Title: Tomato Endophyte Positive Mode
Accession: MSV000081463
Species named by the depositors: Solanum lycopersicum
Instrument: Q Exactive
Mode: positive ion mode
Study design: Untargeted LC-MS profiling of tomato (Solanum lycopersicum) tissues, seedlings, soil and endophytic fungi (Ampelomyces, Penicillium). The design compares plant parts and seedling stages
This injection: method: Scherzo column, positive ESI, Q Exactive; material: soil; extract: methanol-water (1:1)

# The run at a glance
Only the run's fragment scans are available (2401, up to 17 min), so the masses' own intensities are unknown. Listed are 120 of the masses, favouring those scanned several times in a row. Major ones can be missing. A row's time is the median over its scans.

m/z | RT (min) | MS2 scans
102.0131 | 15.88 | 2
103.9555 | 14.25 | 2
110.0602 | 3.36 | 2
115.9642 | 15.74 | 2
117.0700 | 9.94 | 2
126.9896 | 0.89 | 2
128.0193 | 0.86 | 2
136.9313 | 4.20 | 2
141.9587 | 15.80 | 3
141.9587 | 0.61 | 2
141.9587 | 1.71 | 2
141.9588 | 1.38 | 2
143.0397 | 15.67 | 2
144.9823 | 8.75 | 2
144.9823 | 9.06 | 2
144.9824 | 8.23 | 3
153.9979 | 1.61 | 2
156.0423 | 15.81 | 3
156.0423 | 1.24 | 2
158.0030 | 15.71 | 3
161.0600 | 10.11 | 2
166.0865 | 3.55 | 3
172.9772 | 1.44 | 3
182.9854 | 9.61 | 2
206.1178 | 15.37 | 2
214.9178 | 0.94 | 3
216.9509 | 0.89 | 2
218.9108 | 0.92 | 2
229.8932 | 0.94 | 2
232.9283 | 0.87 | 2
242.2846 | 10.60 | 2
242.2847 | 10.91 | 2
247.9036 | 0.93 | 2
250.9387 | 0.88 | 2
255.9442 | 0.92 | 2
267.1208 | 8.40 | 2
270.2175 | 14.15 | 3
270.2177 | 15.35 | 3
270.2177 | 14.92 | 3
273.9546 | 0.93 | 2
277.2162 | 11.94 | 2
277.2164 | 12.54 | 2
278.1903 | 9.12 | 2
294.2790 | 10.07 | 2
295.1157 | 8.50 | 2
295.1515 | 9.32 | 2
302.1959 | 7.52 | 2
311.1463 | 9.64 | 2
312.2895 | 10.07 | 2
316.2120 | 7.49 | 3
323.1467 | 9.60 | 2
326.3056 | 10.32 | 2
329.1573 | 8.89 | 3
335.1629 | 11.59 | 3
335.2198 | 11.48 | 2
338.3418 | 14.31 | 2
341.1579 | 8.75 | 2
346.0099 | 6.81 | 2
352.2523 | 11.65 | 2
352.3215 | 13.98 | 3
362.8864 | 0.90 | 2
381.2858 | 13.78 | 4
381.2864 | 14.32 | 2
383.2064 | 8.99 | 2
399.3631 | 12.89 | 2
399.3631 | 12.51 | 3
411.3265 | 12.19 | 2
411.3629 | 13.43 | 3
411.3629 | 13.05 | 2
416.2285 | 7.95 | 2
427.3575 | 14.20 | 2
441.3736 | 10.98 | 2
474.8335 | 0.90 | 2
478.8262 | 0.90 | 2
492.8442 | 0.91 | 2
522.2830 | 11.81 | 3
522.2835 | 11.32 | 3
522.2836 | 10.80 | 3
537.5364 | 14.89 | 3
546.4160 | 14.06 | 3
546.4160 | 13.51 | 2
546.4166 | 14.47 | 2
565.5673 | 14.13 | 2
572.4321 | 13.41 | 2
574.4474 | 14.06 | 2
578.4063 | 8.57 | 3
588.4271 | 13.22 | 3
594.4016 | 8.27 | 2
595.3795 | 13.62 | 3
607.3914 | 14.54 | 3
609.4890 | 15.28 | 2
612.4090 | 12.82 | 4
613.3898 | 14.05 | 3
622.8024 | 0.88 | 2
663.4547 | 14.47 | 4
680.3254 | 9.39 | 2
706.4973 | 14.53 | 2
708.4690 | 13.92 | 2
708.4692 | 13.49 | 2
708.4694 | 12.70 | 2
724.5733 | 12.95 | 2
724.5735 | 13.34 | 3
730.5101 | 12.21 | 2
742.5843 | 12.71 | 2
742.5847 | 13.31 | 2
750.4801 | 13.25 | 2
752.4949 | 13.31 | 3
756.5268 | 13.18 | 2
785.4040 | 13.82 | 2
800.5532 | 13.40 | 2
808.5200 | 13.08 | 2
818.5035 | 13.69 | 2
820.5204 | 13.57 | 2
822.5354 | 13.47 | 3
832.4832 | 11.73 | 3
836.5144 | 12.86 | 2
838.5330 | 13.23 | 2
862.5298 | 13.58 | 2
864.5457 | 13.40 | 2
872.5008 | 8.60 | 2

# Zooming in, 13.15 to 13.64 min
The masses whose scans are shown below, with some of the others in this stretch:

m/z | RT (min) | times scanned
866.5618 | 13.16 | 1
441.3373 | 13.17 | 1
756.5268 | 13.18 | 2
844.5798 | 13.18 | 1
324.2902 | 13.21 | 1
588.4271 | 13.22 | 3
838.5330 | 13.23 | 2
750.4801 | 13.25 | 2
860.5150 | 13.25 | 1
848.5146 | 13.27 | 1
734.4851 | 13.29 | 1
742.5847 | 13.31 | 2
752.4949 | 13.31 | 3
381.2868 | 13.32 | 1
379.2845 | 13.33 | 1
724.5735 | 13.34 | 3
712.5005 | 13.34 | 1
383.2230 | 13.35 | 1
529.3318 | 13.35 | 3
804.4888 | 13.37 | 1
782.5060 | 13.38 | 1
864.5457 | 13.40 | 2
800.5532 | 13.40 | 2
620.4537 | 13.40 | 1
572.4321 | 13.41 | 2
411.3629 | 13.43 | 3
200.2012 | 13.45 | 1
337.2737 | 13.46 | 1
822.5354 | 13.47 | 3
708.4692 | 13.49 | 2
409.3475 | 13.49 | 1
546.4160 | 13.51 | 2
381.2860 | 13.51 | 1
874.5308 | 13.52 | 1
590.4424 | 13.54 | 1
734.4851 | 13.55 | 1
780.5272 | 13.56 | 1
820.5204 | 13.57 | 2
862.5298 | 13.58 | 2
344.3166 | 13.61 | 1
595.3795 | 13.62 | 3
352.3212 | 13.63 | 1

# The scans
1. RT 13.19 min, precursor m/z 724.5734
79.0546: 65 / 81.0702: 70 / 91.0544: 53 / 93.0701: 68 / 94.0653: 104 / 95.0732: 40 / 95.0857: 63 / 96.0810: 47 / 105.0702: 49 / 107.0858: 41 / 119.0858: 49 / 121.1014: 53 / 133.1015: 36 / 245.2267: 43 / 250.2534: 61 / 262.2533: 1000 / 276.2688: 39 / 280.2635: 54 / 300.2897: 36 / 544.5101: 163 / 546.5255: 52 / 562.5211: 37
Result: Probably HexCer 36:3;O2, C42H77NO8, as [M+H]+. (p = 0.73).
Annotated peaks:
  79.0546: C6H7+
  81.0702: C6H9+
  91.0544: C7H7+
  93.0701: C7H9+
  94.0653: C6H8N+
  95.0857: C7H11+
  96.0810: C6H10N+
  105.0702: C8H9+
  107.0858: C8H11+
  119.0858: C9H11+
  121.1014: C9H13+
  245.2267: C18H29+
  250.2534: C17H32N+
  262.2533: C18H32N+
  280.2635: C18H34NO+
  544.5101: C36H66NO2+ loss of C6H12O6
  546.5255: C36H68NO2+ loss of C6H10O6

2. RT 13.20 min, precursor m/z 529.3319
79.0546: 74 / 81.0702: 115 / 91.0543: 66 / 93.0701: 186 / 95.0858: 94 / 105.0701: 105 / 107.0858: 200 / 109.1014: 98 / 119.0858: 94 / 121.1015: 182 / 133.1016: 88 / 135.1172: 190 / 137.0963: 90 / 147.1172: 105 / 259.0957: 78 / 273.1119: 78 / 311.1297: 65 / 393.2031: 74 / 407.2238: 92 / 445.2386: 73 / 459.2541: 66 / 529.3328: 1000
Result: Ranked ion formulas (unconfirmed): C35H45O4+ 0.71. Under C35H45O4+: assigned product ions: 459.2541 C30H35O4+, 445.2386 C29H33O4+, 407.2238 C26H31O4+, 311.1297 C19H19O4+, 273.1119 C16H17O4+, 259.0957 C15H15O4+, 147.1172 C11H15+, 137.0963 C9H13O+, 135.1172 C10H15+, 133.1016 C10H13+, 121.1015 C9H13+, 119.0858 C9H11+, 109.1014 C8H13+, 107.0858 C8H11+, 105.0701 C8H9+, 95.0858 C7H11+, 93.0701 C7H9+, 91.0543 C7H7+, 81.0702 C6H9+, 79.0546 C6H7+.

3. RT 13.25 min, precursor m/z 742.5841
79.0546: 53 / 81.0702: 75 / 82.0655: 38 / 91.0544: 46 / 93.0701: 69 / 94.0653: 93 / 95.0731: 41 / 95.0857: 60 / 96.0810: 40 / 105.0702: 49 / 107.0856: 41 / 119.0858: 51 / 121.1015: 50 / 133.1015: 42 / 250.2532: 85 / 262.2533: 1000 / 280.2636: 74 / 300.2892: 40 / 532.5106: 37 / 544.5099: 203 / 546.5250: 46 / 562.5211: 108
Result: Ion C42H80NO9+, likely [M+H]+ of C42H79NO9; structure open. (p = 0.99).
Annotated peaks:
  79.0546: C6H7+
  81.0702: C6H9+
  91.0544: C7H7+
  93.0701: C7H9+
  94.0653: C6H8N+
  95.0857: C7H11+
  96.0810: C6H10N+
  105.0702: C8H9+
  107.0856: C8H11+
  119.0858: C9H11+
  121.1015: C9H13+
  133.1015: C10H13+
  250.2532: C17H32N+
  262.2533: C18H32N+
  280.2636: C18H34NO+
  300.2892: C18H38NO2+
  544.5099: C36H66NO2+ loss of C6H14O7
  546.5250: C36H68NO2+ loss of C6H12O7
  562.5211: C36H68NO3+ loss of C6H12O6

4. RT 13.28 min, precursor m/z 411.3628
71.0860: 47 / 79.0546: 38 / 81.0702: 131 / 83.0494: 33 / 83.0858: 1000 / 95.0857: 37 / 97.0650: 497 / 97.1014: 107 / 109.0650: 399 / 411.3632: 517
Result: [M+H]+ of C29H46O; best candidate, uncertain: Stigmasta-4,22-dien-3-one, CCC(C=CC(C)C1CCC2C3CCC4=CC(=O)CCC4(C)C3CCC12C)C(C)C. (p = 0.56). Likely class: Steroids and steroid derivatives.
Annotated peaks:
  71.0860: C5H11+
  81.0702: C6H9+
  83.0858: C6H11+
  97.0650: C6H9O+
  97.1014: C7H13+
  109.0650: C7H9O+
  411.3632: C29H47O+ (precursor)
Candidates for C29H46O [M+H]+, with the chance of each:
  56% Stigmasta-4,22-dien-3-one, CCC(C=CC(C)C1CCC2C3CCC4=CC(=O)CCC4(C)C3CCC12C)C(C)C
  44% not listed

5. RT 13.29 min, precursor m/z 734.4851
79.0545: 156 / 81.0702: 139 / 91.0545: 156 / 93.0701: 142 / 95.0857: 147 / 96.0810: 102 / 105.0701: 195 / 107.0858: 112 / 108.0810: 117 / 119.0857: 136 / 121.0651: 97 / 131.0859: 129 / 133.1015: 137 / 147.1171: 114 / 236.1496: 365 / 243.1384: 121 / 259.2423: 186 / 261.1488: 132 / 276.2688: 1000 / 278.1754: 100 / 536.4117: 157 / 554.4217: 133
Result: Tentative composition C39H69NNaO10+. This ion alone may not settle the call. (p = 0.50).
Annotated peaks:
  79.0545: C6H7+
  81.0702: C6H9+
  91.0545: C7H7+
  93.0701: C7H9+
  95.0857: C7H11+
  96.0810: C6H10N+
  105.0701: C8H9+
  107.0858: C8H11+
  108.0810: C7H10N+
  119.0857: C9H11+
  121.0651: C8H9O+
  131.0859: C10H11+
  133.1015: C10H13+
  147.1171: C11H15+
  236.1496: C10H22NO5+
  243.1384: C16H19O2+
  259.2423: C19H31+
  261.1488: C16H21O3+
  276.2688: C19H34N+
  278.1754: C16H24NO3+
  536.4117: C33H55NNaO3+ loss of C6H14O7
  554.4217: C33H57NNaO4+ loss of C6H12O6

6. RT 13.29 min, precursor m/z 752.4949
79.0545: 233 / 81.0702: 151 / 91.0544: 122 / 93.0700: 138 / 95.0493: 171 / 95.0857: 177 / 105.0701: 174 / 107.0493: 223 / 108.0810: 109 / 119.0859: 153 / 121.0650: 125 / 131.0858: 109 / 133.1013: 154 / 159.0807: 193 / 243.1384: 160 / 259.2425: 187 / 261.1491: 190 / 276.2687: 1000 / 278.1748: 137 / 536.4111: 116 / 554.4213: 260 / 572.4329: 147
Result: Losses from the precursor: C6H12O6 to 572.4329. Low-mass fragments fit 133.1013 C10H13+, 131.0858 C10H11+, 119.0859 C9H11+, 108.0810 C7H10N+, 105.0701 C8H9+, 95.0857 C7H11+, 93.0700 C7H9+, 91.0544 C7H7+, 81.0702 C6H9+, 79.0545 C6H7+. Ranked ion formulas (unconfirmed): C41H70NO11+ 0.20.

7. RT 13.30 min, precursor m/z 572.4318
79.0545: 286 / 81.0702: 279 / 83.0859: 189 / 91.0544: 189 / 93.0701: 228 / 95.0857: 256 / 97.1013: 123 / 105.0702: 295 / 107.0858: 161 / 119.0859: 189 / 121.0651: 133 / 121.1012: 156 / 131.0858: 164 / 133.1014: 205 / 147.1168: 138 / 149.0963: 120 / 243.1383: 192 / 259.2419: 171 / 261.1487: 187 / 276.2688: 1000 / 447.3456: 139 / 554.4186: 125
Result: Tentative composition C35H58NO5+. (p = 0.69).
Annotated peaks:
  79.0545: C6H7+
  81.0702: C6H9+
  83.0859: C6H11+
  91.0544: C7H7+
  93.0701: C7H9+
  95.0857: C7H11+
  97.1013: C7H13+
  105.0702: C8H9+
  107.0858: C8H11+
  119.0859: C9H11+
  121.0651: C8H9O+
  121.1012: C9H13+
  131.0858: C10H11+
  133.1014: C10H13+
  147.1168: C11H15+
  149.0963: C10H13O+
  243.1383: C16H19O2+
  259.2419: C19H31+
  261.1487: C16H21O3+
  276.2688: C19H34N+
  447.3456: C28H47O4+ loss of C7H11NO
  554.4186: C35H56NO4+ loss of H2O

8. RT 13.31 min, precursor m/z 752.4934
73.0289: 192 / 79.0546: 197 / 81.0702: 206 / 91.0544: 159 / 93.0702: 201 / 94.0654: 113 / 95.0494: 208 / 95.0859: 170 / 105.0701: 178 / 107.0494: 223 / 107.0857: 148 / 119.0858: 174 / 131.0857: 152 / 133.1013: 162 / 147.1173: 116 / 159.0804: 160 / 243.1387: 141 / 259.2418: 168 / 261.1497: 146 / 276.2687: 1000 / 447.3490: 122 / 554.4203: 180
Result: Low-mass fragments fit 147.1173 C11H15+, 133.1013 C10H13+, 131.0857 C10H11+, 119.0858 C9H11+, 107.0857 C8H11+, 105.0701 C8H9+, 95.0859 C7H11+, 94.0654 C6H8N+, 93.0702 C7H9+, 91.0544 C7H7+, 81.0702 C6H9+, 79.0546 C6H7+, 73.0289 C3H5O2+. Ranked ion formulas (unconfirmed): C41H70NO11+ 0.20.

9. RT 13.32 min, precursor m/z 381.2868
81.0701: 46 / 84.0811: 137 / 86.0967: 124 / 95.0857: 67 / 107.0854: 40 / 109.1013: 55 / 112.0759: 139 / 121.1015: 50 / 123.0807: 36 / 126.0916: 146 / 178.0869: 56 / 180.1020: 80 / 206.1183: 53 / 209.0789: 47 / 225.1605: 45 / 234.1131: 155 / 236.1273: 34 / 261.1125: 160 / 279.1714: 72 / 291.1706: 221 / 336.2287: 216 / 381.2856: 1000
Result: Losses from the precursor: C2H7N to 336.2287. Low-mass fragments fit 121.1015 C9H13+, 109.1013 C8H13+, 107.0854 C8H11+, 95.0857 C7H11+, 86.0967 C5H12N+, 84.0811 C5H10N+, 81.0701 C6H9+.

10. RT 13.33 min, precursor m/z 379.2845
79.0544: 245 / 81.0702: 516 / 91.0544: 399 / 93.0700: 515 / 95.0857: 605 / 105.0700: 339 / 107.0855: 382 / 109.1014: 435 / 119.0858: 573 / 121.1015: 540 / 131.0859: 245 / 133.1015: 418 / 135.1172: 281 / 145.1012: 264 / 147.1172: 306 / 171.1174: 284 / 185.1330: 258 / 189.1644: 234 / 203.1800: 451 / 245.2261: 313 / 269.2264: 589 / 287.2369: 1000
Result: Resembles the [M+H]+ spectrum of MG 18:3 (m/z 353.2686); the precursor differs by +C2H2. That gives C23H38O4 ([M+H]+). Reads as C2H2 more (two carbons and a double bond). Treat the relationship as a lead only.
Annotated peaks:
  79.0544: C6H7+
  81.0702: C6H9+
  91.0544: C7H7+
  93.0700: C7H9+
  95.0857: C7H11+
  105.0700: C8H9+
  107.0855: C8H11+
  109.1014: C8H13+
  119.0858: C9H11+
  121.1015: C9H13+
  131.0859: C10H11+
  133.1015: C10H13+
  135.1172: C10H15+
  145.1012: C11H13+
  147.1172: C11H15+
  171.1174: C13H15+
  185.1330: C14H17+
  189.1644: C14H21+ loss of C9H18O4
  203.1800: C15H23+ loss of C8H16O4
  269.2264: C20H29+
  287.2369: C20H31O+ loss of C3H8O3

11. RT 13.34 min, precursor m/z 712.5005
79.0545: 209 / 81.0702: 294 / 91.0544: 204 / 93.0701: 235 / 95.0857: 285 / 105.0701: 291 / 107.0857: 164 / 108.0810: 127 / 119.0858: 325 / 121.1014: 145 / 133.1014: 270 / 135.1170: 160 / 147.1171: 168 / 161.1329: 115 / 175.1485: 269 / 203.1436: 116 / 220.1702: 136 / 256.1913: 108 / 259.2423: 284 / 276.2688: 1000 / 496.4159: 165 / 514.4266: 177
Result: Probably HexCer 33:4;O4, C39H69NO10, as [M+H]+. (p = 0.76).
Annotated peaks:
  79.0545: C6H7+
  81.0702: C6H9+
  91.0544: C7H7+
  93.0701: C7H9+
  95.0857: C7H11+
  105.0701: C8H9+
  107.0857: C8H11+
  108.0810: C7H10N+
  119.0858: C9H11+
  121.1014: C9H13+
  133.1014: C10H13+
  135.1170: C10H15+
  147.1171: C11H15+
  161.1329: C12H17+
  175.1485: C13H19+
  203.1436: C14H19O+
  220.1702: C14H22NO+
  256.1913: C14H26NO3+
  259.2423: C19H31+
  276.2688: C19H34N+
  514.4266: C33H56NO3+ loss of C6H14O7

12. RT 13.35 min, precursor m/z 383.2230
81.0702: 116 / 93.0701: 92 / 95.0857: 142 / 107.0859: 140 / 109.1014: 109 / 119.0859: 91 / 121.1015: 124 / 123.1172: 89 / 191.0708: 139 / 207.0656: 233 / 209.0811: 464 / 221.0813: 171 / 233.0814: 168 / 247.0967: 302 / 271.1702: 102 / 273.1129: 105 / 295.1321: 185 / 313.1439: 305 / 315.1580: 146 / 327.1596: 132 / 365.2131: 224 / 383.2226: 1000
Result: Level 4: C24H31O4+.
Annotated peaks:
  81.0702: C6H9+
  93.0701: C7H9+
  95.0857: C7H11+
  107.0859: C8H11+
  109.1014: C8H13+
  119.0859: C9H11+
  121.1015: C9H13+
  123.1172: C9H15+
  191.0708: C11H11O3+ loss of C13H20O
  207.0656: C11H11O4+ loss of C13H20
  209.0811: C11H13O4+ loss of C13H18
  221.0813: C12H13O4+ loss of C12H18
  233.0814: C13H13O4+ loss of C11H18
  247.0967: C14H15O4+ loss of C10H16
  271.1702: C18H23O2+ loss of C6H8O2
  273.1129: C16H17O4+ loss of C8H14
  295.1321: C19H19O3+ loss of C5H12O
  313.1439: C19H21O4+ loss of C5H10
  315.1580: C19H23O4+ loss of C5H8
  327.1596: C20H23O4+ loss of C4H8
  365.2131: C24H29O3+ loss of H2O
  383.2226: C24H31O4+ (precursor)

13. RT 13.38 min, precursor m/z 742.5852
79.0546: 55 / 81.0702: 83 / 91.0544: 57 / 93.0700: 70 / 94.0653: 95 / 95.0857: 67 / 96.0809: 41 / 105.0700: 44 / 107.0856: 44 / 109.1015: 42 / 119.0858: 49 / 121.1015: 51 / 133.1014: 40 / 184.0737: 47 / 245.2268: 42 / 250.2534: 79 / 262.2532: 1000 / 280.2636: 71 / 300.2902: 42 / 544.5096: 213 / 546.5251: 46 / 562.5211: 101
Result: Ion C42H80NO9+, likely [M+H]+ of C42H79NO9; structure open. (p = 0.99).
Annotated peaks:
  79.0546: C6H7+
  81.0702: C6H9+
  91.0544: C7H7+
  93.0700: C7H9+
  94.0653: C6H8N+
  95.0857: C7H11+
  96.0809: C6H10N+
  105.0700: C8H9+
  107.0856: C8H11+
  109.1015: C8H13+
  119.0858: C9H11+
  121.1015: C9H13+
  133.1014: C10H13+
  245.2268: C18H29+
  250.2534: C17H32N+
  262.2532: C18H32N+
  280.2636: C18H34NO+
  300.2902: C18H38NO2+
  544.5096: C36H66NO2+ loss of C6H14O7
  546.5251: C36H68NO2+ loss of C6H12O7
  562.5211: C36H68NO3+ loss of C6H12O6

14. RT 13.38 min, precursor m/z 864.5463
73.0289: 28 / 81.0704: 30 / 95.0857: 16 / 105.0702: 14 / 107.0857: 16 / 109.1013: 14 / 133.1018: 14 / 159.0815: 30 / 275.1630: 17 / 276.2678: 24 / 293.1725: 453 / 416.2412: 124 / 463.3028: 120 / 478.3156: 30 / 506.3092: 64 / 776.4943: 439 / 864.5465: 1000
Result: Low-mass fragments fit 81.0704 C6H9+, 73.0289 C3H5O2+.

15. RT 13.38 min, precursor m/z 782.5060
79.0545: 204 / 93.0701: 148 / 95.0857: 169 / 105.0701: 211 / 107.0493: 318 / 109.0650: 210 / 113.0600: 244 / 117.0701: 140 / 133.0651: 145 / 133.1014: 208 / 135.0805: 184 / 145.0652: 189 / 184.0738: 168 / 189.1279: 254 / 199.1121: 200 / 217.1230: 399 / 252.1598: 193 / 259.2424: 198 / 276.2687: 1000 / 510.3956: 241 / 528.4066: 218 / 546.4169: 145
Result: Tentative composition C42H72NO12+. (p = 0.52).
Annotated peaks:
  79.0545: C6H7+
  93.0701: C7H9+
  95.0857: C7H11+
  105.0701: C8H9+
  107.0493: C7H7O+
  109.0650: C7H9O+
  113.0600: C6H9O2+
  117.0701: C9H9+
  133.0651: C9H9O+
  133.1014: C10H13+
  135.0805: C9H11O+
  145.0652: C10H9O+
  189.1279: C13H17O+
  199.1121: C14H15O+
  217.1230: C14H17O2+
  252.1598: C14H22NO3+
  259.2424: C19H31+
  276.2687: C19H34N+
  510.3956: C33H52NO3+
  528.4066: C33H54NO4+
  546.4169: C33H56NO5+

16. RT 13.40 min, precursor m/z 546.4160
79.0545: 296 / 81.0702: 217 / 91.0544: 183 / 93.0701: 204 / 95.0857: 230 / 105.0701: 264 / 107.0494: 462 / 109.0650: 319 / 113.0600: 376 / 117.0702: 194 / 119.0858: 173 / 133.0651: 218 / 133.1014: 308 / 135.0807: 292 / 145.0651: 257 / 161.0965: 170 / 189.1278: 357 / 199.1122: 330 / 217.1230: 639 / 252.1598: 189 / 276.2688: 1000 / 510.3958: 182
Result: Ion C33H56NO5+, likely [M+H]+ of C33H55NO5; structure open. (p = 0.83).
Annotated peaks:
  79.0545: C6H7+
  81.0702: C6H9+
  91.0544: C7H7+
  93.0701: C7H9+
  95.0857: C7H11+
  105.0701: C8H9+
  107.0494: C7H7O+
  109.0650: C7H9O+
  113.0600: C6H9O2+
  117.0702: C9H9+
  119.0858: C9H11+
  133.0651: C9H9O+
  133.1014: C10H13+
  135.0807: C9H11O+
  145.0651: C10H9O+
  161.0965: C11H13O+
  189.1278: C13H17O+
  199.1122: C14H15O+
  217.1230: C14H17O2+
  252.1598: C14H22NO3+
  276.2688: C19H34N+
  510.3958: C33H52NO3+ loss of 2 H2O

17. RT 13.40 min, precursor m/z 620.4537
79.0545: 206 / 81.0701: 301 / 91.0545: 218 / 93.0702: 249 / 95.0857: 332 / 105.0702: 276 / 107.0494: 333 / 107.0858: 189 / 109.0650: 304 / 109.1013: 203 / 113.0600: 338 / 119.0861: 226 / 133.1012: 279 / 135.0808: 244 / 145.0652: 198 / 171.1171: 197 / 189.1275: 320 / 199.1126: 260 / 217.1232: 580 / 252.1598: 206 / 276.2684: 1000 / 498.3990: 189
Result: Low-mass fragments fit 171.1171 C13H15+, 133.1012 C10H13+, 119.0861 C9H11+, 109.1013 C8H13+, 107.0858 C8H11+, 105.0702 C8H9+, 95.0857 C7H11+, 93.0702 C7H9+, 91.0545 C7H7+, 81.0701 C6H9+, 79.0545 C6H7+. Ranked ion formulas (unconfirmed): C36H62NO7+ 0.45.

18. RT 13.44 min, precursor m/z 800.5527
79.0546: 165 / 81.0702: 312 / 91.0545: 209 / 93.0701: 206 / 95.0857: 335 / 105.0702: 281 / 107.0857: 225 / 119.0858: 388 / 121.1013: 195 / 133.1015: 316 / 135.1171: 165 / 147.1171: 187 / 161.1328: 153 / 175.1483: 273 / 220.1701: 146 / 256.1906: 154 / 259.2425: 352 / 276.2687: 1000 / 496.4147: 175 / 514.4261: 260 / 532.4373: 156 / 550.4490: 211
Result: Low-mass fragments fit 161.1328 C12H17+, 147.1171 C11H15+, 135.1171 C10H15+, 133.1015 C10H13+, 121.1013 C9H13+, 119.0858 C9H11+, 107.0857 C8H11+, 105.0702 C8H9+, 95.0857 C7H11+, 93.0701 C7H9+, 91.0545 C7H7+, 81.0702 C6H9+, 79.0546 C6H7+.

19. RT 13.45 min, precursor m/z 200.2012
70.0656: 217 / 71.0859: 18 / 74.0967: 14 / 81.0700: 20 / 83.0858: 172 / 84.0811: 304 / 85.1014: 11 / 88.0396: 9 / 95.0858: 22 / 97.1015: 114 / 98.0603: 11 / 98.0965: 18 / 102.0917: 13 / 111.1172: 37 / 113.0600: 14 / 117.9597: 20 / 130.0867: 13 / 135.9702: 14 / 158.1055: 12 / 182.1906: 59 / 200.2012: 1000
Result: Ion C12H26NO+, likely [M+H]+ of C12H25NO; structure open. (p = 0.86).
Annotated peaks:
  70.0656: C4H8N+ loss of C8H18O
  71.0859: C5H11+ loss of C7H15NO
  74.0967: C4H12N+ loss of C8H14O
  81.0700: C6H9+
  83.0858: C6H11+ loss of C6H15NO
  84.0811: C5H10N+ loss of C7H16O
  95.0858: C7H11+
  97.1015: C7H13+ loss of C5H13NO
  98.0965: C6H12N+ loss of C6H14O
  102.0917: C5H12NO+ loss of C7H14
  111.1172: C8H15+ loss of C4H11NO
  182.1906: C12H24N+ loss of H2O
  200.2012: C12H26NO+ (precursor)

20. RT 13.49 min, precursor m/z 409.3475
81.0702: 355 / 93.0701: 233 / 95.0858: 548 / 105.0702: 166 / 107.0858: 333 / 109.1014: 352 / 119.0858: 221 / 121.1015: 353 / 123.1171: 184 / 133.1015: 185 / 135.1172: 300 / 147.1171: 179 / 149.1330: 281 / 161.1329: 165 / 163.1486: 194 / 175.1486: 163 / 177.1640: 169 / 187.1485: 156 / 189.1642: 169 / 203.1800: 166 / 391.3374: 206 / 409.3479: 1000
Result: Level 3: related to the [M+H-H2O]+ ion of Allobetulin, CC1(C)CCC23CCC4(C)C(CCC5C6(C)CCC(O)C(C)(C)C6CCC54C)C2C1OC3, with -CH4 (-16.0313 Da). That gives C29H45O+. The link is tentative.
Annotated peaks:
  81.0702: C6H9+
  93.0701: C7H9+
  95.0858: C7H11+
  105.0702: C8H9+
  107.0858: C8H11+
  109.1014: C8H13+
  119.0858: C9H11+
  121.1015: C9H13+
  123.1171: C9H15+
  133.1015: C10H13+
  135.1172: C10H15+
  147.1171: C11H15+
  149.1330: C11H17+
  161.1329: C12H17+
  163.1486: C12H19+
  175.1486: C13H19+
  177.1640: C13H21+
  187.1485: C14H19+
  189.1642: C14H21+
  203.1800: C15H23+
  391.3374: C29H43+ loss of H2O
  409.3479: C29H45O+ (precursor)

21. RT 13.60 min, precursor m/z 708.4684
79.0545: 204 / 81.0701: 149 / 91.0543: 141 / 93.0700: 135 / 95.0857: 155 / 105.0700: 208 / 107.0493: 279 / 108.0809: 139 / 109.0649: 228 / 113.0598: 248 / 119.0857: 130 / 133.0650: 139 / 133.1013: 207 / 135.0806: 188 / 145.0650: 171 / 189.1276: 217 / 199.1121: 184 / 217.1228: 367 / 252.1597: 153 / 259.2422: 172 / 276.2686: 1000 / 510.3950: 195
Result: Tentative composition C39H66NO10+. (p = 0.74).
Annotated peaks:
  79.0545: C6H7+
  81.0701: C6H9+
  91.0543: C7H7+
  93.0700: C7H9+
  95.0857: C7H11+
  105.0700: C8H9+
  107.0493: C7H7O+
  108.0809: C7H10N+
  109.0649: C7H9O+
  113.0598: C6H9O2+
  119.0857: C9H11+
  133.0650: C9H9O+
  133.1013: C10H13+
  135.0806: C9H11O+
  145.0650: C10H9O+
  189.1276: C13H17O+
  199.1121: C14H15O+
  217.1228: C14H17O2+
  252.1597: C14H22NO3+
  259.2422: C19H31+
  276.2686: C19H34N+
  510.3950: C33H52NO3+ loss of C6H14O7

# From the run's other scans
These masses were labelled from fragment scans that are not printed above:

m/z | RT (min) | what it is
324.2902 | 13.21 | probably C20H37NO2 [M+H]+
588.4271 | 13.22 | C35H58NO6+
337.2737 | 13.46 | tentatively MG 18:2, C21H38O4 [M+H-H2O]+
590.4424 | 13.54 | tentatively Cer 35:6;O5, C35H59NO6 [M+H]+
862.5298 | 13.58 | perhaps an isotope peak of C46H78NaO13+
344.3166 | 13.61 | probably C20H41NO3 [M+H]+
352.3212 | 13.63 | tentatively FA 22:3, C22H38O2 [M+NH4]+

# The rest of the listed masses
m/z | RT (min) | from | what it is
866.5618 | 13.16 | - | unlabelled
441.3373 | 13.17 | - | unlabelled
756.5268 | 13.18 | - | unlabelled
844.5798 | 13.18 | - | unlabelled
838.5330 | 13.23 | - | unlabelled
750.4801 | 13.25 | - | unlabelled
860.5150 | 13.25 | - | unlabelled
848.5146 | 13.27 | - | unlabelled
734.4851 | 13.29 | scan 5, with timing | probably [M+Na]+ of the molecule that gives 712.5005 (likely HexCer 33:4;O4)
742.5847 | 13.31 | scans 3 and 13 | probably C42H79NO9 [M+H]+
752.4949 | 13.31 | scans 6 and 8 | unlabelled
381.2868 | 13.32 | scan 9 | unlabelled
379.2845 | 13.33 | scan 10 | probably C23H38O4 [M+H]+
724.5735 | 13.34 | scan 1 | likely HexCer 36:3;O2, C42H77NO8 [M+H]+
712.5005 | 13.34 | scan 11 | likely HexCer 33:4;O4, C39H69NO10 [M+H]+
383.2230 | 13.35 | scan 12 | C24H31O4+
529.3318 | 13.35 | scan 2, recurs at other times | unlabelled (perhaps background, or a peak's tail)
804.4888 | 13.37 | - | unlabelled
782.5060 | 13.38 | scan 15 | tentatively C42H72NO12+
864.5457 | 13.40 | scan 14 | unlabelled
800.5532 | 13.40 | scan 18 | unlabelled
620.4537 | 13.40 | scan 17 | unlabelled
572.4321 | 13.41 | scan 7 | tentatively C35H58NO5+
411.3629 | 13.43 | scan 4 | tentatively Stigmasta-4,22-dien-3-one, C29H46O [M+H]+
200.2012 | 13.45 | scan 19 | probably C12H25NO [M+H]+
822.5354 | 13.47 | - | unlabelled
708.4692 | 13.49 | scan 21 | tentatively C39H66NO10+
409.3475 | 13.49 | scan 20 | C29H45O+
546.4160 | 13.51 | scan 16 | probably C33H55NO5 [M+H]+
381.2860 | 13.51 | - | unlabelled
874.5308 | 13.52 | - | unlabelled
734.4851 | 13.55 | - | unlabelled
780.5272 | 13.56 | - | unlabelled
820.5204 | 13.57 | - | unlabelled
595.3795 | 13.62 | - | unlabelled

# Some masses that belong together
- At 13.34 min, 2 masses probably come from one molecule, likely HexCer 33:4;O4 (C39H69NO10): 712.5005 [M+H]+ and 734.4851 [M+Na]+.